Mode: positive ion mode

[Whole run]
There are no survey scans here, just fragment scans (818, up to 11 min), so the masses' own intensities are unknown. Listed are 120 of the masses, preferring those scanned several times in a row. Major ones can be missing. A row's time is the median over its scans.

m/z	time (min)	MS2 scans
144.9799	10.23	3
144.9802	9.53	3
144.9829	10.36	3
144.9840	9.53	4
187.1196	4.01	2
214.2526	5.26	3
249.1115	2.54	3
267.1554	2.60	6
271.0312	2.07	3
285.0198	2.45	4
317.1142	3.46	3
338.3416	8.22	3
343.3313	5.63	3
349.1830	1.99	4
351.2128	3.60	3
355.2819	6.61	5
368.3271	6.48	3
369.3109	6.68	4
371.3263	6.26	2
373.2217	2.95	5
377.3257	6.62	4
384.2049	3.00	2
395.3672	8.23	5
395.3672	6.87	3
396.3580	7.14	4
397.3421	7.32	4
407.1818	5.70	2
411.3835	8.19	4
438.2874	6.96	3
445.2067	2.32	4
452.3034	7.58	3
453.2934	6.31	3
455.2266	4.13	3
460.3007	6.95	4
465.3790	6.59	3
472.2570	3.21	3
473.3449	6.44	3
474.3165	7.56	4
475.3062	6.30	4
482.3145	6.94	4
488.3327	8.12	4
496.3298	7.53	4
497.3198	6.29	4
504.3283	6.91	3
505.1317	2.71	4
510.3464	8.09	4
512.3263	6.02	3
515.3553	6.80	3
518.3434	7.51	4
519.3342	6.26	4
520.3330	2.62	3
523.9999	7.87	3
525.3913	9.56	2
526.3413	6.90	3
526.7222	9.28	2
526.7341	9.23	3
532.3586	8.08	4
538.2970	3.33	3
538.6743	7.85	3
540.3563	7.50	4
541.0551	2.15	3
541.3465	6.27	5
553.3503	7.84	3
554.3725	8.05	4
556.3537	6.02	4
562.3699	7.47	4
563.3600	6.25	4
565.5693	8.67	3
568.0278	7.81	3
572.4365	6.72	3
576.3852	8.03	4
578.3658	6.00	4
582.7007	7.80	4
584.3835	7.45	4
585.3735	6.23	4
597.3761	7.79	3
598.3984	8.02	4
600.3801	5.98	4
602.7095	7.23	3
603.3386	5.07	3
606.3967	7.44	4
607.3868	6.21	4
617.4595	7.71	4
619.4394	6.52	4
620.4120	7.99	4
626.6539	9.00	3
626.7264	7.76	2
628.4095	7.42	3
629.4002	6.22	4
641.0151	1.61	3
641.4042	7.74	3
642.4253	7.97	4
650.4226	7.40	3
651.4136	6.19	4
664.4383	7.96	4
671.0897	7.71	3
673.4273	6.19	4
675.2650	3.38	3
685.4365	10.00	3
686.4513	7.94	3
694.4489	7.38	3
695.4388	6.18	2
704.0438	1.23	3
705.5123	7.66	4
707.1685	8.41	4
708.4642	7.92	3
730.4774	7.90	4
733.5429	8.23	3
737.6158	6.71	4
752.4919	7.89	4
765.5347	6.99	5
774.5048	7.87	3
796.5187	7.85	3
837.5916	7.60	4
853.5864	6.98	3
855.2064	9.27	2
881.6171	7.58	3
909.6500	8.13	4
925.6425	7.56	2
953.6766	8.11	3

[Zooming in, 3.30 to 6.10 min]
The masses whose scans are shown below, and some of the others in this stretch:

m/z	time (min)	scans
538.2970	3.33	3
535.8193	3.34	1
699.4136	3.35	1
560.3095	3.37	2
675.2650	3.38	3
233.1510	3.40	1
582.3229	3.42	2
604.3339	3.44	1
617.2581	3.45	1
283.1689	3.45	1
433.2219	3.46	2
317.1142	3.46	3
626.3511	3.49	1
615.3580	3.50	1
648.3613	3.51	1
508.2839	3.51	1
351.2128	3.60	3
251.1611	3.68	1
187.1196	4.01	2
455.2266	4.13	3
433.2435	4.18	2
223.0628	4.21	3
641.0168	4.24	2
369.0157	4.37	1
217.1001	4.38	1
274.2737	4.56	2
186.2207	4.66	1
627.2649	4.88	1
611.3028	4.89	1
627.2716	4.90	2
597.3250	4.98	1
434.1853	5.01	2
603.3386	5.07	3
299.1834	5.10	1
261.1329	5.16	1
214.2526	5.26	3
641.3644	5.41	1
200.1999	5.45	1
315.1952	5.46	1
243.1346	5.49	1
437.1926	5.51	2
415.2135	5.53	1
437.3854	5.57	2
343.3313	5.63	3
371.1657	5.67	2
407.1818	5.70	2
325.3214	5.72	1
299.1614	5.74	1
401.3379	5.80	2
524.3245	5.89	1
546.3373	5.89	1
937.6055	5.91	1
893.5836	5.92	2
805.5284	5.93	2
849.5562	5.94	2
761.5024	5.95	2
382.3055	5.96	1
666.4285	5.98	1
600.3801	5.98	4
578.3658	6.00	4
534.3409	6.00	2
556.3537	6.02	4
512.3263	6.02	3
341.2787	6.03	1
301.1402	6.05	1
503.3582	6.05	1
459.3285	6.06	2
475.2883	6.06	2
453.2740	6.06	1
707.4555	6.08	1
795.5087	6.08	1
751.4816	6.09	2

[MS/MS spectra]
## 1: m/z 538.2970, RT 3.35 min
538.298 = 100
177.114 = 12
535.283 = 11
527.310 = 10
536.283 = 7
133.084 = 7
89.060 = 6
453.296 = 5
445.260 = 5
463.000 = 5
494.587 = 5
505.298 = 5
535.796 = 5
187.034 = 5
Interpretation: Ion formula probably C26H45NNaO9+. This ion alone may not settle the call.

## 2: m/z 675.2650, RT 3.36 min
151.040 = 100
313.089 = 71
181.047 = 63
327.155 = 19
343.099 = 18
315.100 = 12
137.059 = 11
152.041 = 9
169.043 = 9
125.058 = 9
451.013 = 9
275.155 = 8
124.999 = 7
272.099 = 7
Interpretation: Ion formula probably C34H43O14+. This scan alone may not settle the call.

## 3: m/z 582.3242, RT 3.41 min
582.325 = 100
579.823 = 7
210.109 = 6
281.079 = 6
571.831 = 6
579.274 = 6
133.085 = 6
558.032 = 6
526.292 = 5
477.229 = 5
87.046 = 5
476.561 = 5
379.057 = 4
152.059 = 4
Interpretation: Ion formula probably C28H49NNaO10+. This ion alone may not settle the call.

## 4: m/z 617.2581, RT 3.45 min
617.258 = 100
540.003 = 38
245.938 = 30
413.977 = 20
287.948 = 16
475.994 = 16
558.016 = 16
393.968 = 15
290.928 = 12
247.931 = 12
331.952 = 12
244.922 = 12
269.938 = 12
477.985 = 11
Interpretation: Ion formula probably C30H42NaO12+. This scan alone may not settle the call. Some main peaks are unassigned, so the spectrum may be mixed.

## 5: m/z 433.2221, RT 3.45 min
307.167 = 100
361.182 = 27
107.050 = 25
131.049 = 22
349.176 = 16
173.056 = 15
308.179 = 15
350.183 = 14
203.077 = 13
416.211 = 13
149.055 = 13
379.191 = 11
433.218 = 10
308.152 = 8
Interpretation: Ion formula C24H33O7+; adduct and structure open. This scan alone may not settle the call.

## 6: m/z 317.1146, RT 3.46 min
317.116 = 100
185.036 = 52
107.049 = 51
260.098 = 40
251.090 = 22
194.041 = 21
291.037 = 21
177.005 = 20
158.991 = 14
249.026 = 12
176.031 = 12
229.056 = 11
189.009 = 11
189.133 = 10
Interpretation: Ion formula probably C19H18NaO3+. This ion alone may not settle the call.

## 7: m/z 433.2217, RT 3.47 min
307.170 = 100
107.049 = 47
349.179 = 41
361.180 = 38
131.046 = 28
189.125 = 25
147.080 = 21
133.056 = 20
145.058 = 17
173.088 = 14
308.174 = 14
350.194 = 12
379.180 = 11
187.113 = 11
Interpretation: Ion C24H33O7+, likely [M+H]+ of C24H32O7; structure open. This scan alone may not settle the call.
Annotated peaks:
- m/z 107.049 C7H7O+
- m/z 147.080 C10H11O+
- m/z 307.170 C21H23O2+
- m/z 349.179 C23H25O3+
- m/z 361.180 C24H25O3+

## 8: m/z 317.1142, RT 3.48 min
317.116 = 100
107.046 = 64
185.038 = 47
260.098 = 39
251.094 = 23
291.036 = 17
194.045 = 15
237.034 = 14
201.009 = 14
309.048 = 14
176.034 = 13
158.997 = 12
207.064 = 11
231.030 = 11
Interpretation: Ion formula probably C19H18NaO3+. This ion alone may not settle the call.

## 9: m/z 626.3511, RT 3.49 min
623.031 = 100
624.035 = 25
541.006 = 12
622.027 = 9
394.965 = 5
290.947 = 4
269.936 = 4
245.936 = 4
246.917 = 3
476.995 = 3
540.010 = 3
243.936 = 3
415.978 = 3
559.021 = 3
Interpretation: Ion formula probably C30H53NNaO11+. This ion alone may not settle the call. Some main peaks are unassigned, so the spectrum may be mixed.

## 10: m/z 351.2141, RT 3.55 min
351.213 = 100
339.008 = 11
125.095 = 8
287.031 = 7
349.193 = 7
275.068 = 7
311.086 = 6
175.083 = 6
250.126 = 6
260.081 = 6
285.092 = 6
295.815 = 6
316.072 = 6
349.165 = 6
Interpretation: Ion formula probably C18H32NaO5+. This scan alone may not settle the call.

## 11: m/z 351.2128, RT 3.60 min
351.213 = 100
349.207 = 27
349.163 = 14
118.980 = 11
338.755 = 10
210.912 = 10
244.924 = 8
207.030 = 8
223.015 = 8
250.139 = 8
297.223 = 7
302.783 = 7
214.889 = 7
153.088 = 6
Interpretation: Ion formula probably C18H32NaO5+. This scan alone may not settle the call.

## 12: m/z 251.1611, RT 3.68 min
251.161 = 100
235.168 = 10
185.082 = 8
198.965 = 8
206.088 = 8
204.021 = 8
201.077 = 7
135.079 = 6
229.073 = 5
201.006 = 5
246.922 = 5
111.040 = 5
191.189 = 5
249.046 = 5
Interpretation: Ion formula probably C13H24NaO3+. This scan alone may not settle the call.

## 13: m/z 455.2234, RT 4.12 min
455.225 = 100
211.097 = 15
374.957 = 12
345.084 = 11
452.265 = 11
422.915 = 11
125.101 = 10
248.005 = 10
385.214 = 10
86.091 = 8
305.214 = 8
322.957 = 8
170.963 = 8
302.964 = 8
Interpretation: Ion formula probably C21H36NaO9+. This scan alone may not settle the call.

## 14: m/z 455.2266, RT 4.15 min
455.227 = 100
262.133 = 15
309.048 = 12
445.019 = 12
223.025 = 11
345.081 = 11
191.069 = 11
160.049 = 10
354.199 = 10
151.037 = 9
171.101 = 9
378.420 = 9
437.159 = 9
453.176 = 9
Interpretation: Ion formula probably C21H36NaO9+. This scan alone may not settle the call.

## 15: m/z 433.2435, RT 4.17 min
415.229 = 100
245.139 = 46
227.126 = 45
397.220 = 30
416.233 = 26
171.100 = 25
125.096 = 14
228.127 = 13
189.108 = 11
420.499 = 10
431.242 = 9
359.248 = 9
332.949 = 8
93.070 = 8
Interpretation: Ion formula probably C21H37O9+. This scan alone may not settle the call.

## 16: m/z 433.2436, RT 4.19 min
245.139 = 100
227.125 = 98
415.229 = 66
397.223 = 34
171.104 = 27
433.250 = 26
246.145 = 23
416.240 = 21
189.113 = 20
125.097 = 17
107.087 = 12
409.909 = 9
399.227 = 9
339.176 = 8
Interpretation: Ion formula probably C21H37O9+. This scan alone may not settle the call.

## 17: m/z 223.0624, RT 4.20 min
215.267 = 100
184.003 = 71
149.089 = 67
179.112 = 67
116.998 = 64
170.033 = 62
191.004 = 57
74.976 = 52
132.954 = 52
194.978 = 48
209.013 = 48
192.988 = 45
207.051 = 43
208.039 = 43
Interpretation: Reads as siloxane background ion. This scan alone may not settle the call.

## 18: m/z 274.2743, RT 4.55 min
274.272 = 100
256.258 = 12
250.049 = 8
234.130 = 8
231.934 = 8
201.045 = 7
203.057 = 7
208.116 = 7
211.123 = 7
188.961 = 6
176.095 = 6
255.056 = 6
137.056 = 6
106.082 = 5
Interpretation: Ion formula probably C16H36NO2+.

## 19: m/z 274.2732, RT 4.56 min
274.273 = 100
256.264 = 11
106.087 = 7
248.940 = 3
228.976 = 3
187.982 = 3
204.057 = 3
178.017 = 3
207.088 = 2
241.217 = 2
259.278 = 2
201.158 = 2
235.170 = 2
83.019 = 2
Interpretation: Ion formula probably C16H36NO2+.

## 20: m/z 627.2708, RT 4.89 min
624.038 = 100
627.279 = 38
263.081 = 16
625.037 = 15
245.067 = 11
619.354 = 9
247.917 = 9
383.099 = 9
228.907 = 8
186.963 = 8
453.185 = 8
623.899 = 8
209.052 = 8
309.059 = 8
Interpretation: Ion formula probably C36H39N2O8+. This ion alone may not settle the call. Some main peaks are unassigned, so the spectrum may be mixed.

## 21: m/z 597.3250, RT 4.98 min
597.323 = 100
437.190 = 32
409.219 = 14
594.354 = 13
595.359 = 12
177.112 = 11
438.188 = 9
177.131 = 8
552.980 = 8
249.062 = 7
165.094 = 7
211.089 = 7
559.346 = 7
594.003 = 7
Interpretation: Ion formula C29H50NaO11+; adduct and structure open. This scan alone may not settle the call.

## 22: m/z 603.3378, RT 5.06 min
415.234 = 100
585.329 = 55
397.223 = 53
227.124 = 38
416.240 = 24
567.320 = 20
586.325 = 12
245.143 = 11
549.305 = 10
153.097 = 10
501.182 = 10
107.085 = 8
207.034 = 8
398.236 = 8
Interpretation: Ion formula probably C30H51O12+.

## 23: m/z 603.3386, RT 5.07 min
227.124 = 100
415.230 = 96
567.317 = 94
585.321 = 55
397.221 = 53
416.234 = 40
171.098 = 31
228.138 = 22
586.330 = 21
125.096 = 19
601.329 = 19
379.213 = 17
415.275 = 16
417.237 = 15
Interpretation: Ion formula probably C30H51O12+. This ion alone may not settle the call.

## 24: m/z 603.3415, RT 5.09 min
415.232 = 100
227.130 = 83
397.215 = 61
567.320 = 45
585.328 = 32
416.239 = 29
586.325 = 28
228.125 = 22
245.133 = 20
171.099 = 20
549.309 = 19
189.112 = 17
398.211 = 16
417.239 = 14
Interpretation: Ion formula probably C31H47N4O8+. This scan alone may not settle the call.
Annotated peaks:
- m/z 189.112 C9H17O4+
- m/z 228.125 C14H16N2O+•
- m/z 245.133 C19H17+
- m/z 397.215 C28H29O2+
- m/z 416.239 C19H34N3O7+
- m/z 585.328 C31H45N4O7+ loss of H2O

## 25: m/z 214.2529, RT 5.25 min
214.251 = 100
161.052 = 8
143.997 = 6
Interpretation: Ion formula probably C14H32N+. This scan alone may not settle the call.

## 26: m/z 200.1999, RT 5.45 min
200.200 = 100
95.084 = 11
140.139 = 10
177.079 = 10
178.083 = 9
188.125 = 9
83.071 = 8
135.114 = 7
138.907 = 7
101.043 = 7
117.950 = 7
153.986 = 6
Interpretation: Ion formula probably C12H26NO+. This scan alone may not settle the call.

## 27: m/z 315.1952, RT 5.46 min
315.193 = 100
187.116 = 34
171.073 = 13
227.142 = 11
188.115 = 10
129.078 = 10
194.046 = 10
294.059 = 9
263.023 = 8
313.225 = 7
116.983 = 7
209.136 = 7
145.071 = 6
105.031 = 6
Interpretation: Ion formula probably C20H27O3+.

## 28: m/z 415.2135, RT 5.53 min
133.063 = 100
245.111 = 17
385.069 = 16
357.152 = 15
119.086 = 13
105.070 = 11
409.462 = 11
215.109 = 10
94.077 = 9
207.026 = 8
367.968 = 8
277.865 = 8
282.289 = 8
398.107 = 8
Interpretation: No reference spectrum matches. Formula: undetermined. By mass alone: 119.086 C9H11+, 105.070 C8H9+.

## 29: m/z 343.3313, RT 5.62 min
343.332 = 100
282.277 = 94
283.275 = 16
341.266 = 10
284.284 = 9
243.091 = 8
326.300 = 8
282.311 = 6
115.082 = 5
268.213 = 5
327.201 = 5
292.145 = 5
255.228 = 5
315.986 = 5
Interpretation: Ion formula C20H43N2O2+; adduct and structure open. This scan alone may not settle the call.

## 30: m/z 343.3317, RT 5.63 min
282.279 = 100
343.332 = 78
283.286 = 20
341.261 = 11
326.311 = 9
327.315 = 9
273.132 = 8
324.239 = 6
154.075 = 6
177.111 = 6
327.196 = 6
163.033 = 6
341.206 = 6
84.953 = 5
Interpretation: Ion C20H43N2O2+, likely [M+H]+ of C20H42N2O2; structure open.
Ranked candidates for C20H42N2O2 [M+H]+:
- N-[2-(2-hydroxyethylamino)ethyl]hexadecanamide, CCCCCCCCCCCCCCCC(=O)NCCNCCO (0.19)
- N-(2-aminoethyl)-12-hydroxyoctadecanamide, CCCCCCC(O)CCCCCCCCCCC(=O)NCCN (0.05)
- 2-(hexadecanoylamino)-N,N-dimethylethanamine oxide, CCCCCCCCCCCCCCCC(=O)NCC[N+](C)(C)[O-] (0.05)
- N-[2-(2-aminoethoxy)ethyl]hexadecanamide, CCCCCCCCCCCCCCCC(=O)NCCOCCN (0.04)
- N-dodecyl-6-(2-hydroxyethylamino)hexanamide, CCCCCCCCCCCCNC(=O)CCCCCNCCO (0.03)
- none of these (0.64)
Annotated peaks:
- m/z 282.279 C18H36NO+ loss of C2H7NO
- m/z 343.332 precursor

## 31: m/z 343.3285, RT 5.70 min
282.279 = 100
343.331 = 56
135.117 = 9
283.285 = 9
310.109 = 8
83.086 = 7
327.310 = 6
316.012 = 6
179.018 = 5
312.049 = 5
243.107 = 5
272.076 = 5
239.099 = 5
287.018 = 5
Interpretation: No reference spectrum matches. Formula: undetermined. By mass alone: 135.117 C10H15+, 83.086 C6H11+.

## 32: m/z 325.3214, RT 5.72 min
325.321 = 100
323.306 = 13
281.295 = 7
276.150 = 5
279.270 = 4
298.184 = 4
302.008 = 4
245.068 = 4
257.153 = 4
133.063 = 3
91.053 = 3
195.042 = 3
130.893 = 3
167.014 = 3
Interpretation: Ion formula C20H41N2O+; adduct and structure open. This scan alone may not settle the call.

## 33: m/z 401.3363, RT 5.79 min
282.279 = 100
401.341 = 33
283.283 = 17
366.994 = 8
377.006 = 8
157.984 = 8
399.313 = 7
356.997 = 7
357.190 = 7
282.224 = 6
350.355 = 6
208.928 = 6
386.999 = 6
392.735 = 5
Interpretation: [M+H]+ of C22H44N2O4; a weak lead is CCCCCCCCCCCCCCCC(=O)NCCN(CCO)CC(=O)O or something close to it. This scan alone may not settle the call.
Annotated peaks:
- m/z 282.279 C18H36NO+
- m/z 401.341 precursor

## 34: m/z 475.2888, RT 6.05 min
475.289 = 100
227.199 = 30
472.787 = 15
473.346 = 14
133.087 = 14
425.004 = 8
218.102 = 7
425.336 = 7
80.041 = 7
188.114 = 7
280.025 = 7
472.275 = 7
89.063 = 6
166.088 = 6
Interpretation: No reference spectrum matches. Formula: undetermined.

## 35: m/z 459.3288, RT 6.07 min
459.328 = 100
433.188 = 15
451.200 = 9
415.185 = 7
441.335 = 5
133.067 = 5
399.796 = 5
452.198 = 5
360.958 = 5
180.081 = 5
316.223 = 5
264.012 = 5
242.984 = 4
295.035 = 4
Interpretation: Ion formula C23H48NaO7+; adduct and structure open. This ion alone may not settle the call.

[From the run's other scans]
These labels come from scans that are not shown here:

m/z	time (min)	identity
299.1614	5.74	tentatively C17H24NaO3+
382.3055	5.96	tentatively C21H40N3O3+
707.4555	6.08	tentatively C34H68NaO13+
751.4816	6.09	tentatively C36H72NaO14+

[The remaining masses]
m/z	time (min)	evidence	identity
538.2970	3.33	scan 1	tentatively C26H45NNaO9+, in a PEG-type series, so probably a contaminant
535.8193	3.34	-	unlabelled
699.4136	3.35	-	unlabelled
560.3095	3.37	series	likely a PEG-type polymer or detergent, in a series with steps of C2H4O
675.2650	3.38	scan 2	tentatively C34H43O14+
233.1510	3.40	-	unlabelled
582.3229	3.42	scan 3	tentatively C28H49NNaO10+, in a PEG-type series, so probably a contaminant
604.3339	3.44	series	likely a PEG-type polymer or detergent, in a series with steps of C2H4O
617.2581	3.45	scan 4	tentatively C30H42NaO12+ (the spectrum may be mixed)
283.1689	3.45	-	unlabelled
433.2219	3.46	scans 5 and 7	probably C24H32O7 [M+H]+
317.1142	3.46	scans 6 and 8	tentatively C19H18NaO3+
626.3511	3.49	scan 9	tentatively C30H53NNaO11+ (the spectrum may be mixed), in a PEG-type series, so probably a contaminant
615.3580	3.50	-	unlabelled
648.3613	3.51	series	likely a PEG-type polymer or detergent, in a series with steps of C2H4O
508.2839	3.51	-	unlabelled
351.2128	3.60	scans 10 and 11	tentatively C18H32NaO5+
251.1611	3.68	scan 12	tentatively C13H24NaO3+
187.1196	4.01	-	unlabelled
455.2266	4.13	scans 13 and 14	tentatively C21H36NaO9+
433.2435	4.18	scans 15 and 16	tentatively C21H37O9+
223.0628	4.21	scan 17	probably a siloxane background ion
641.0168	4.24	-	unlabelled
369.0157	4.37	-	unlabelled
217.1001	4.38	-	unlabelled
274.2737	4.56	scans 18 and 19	tentatively C16H36NO2+
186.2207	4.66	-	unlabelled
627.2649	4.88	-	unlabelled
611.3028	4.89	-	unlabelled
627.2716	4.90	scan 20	tentatively C36H39N2O8+ (the spectrum may be mixed)
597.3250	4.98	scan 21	probably C29H50NaO11+
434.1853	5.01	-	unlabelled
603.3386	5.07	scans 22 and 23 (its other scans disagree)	tentatively C30H51O12+
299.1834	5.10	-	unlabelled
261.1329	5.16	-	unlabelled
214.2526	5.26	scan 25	tentatively C14H32N+
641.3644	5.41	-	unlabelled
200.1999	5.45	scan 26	tentatively C12H26NO+
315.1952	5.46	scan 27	tentatively C20H27O3+
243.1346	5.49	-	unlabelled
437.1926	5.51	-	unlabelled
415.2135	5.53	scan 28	unlabelled
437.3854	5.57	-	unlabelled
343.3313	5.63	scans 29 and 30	probably C20H42N2O2 [M+H]+
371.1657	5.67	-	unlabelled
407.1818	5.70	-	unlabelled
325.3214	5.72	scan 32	probably C20H41N2O+
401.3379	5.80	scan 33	tentatively CCCCCCCCCCCCCCCC(=O)NCCN(CCO)CC(=O)O or an isomer, C22H44N2O4 [M+H]+, usually a lab contaminant
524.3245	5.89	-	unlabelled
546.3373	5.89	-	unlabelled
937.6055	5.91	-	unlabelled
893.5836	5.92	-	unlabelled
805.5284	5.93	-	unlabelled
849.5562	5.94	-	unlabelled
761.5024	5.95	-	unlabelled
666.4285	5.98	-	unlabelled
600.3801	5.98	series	likely a PEG-type polymer or detergent, in a series with steps of C2H4O
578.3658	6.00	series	likely a PEG-type polymer or detergent, in a series with steps of C2H4O
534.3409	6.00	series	likely a PEG-type polymer or detergent, in a series with steps of C2H4O
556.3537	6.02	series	likely a PEG-type polymer or detergent, in a series with steps of C2H4O
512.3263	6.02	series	likely a PEG-type polymer or detergent, in a series with steps of C2H4O
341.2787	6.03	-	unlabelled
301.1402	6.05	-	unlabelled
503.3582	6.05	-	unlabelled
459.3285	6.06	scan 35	probably C23H48NaO7+
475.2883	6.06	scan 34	unlabelled
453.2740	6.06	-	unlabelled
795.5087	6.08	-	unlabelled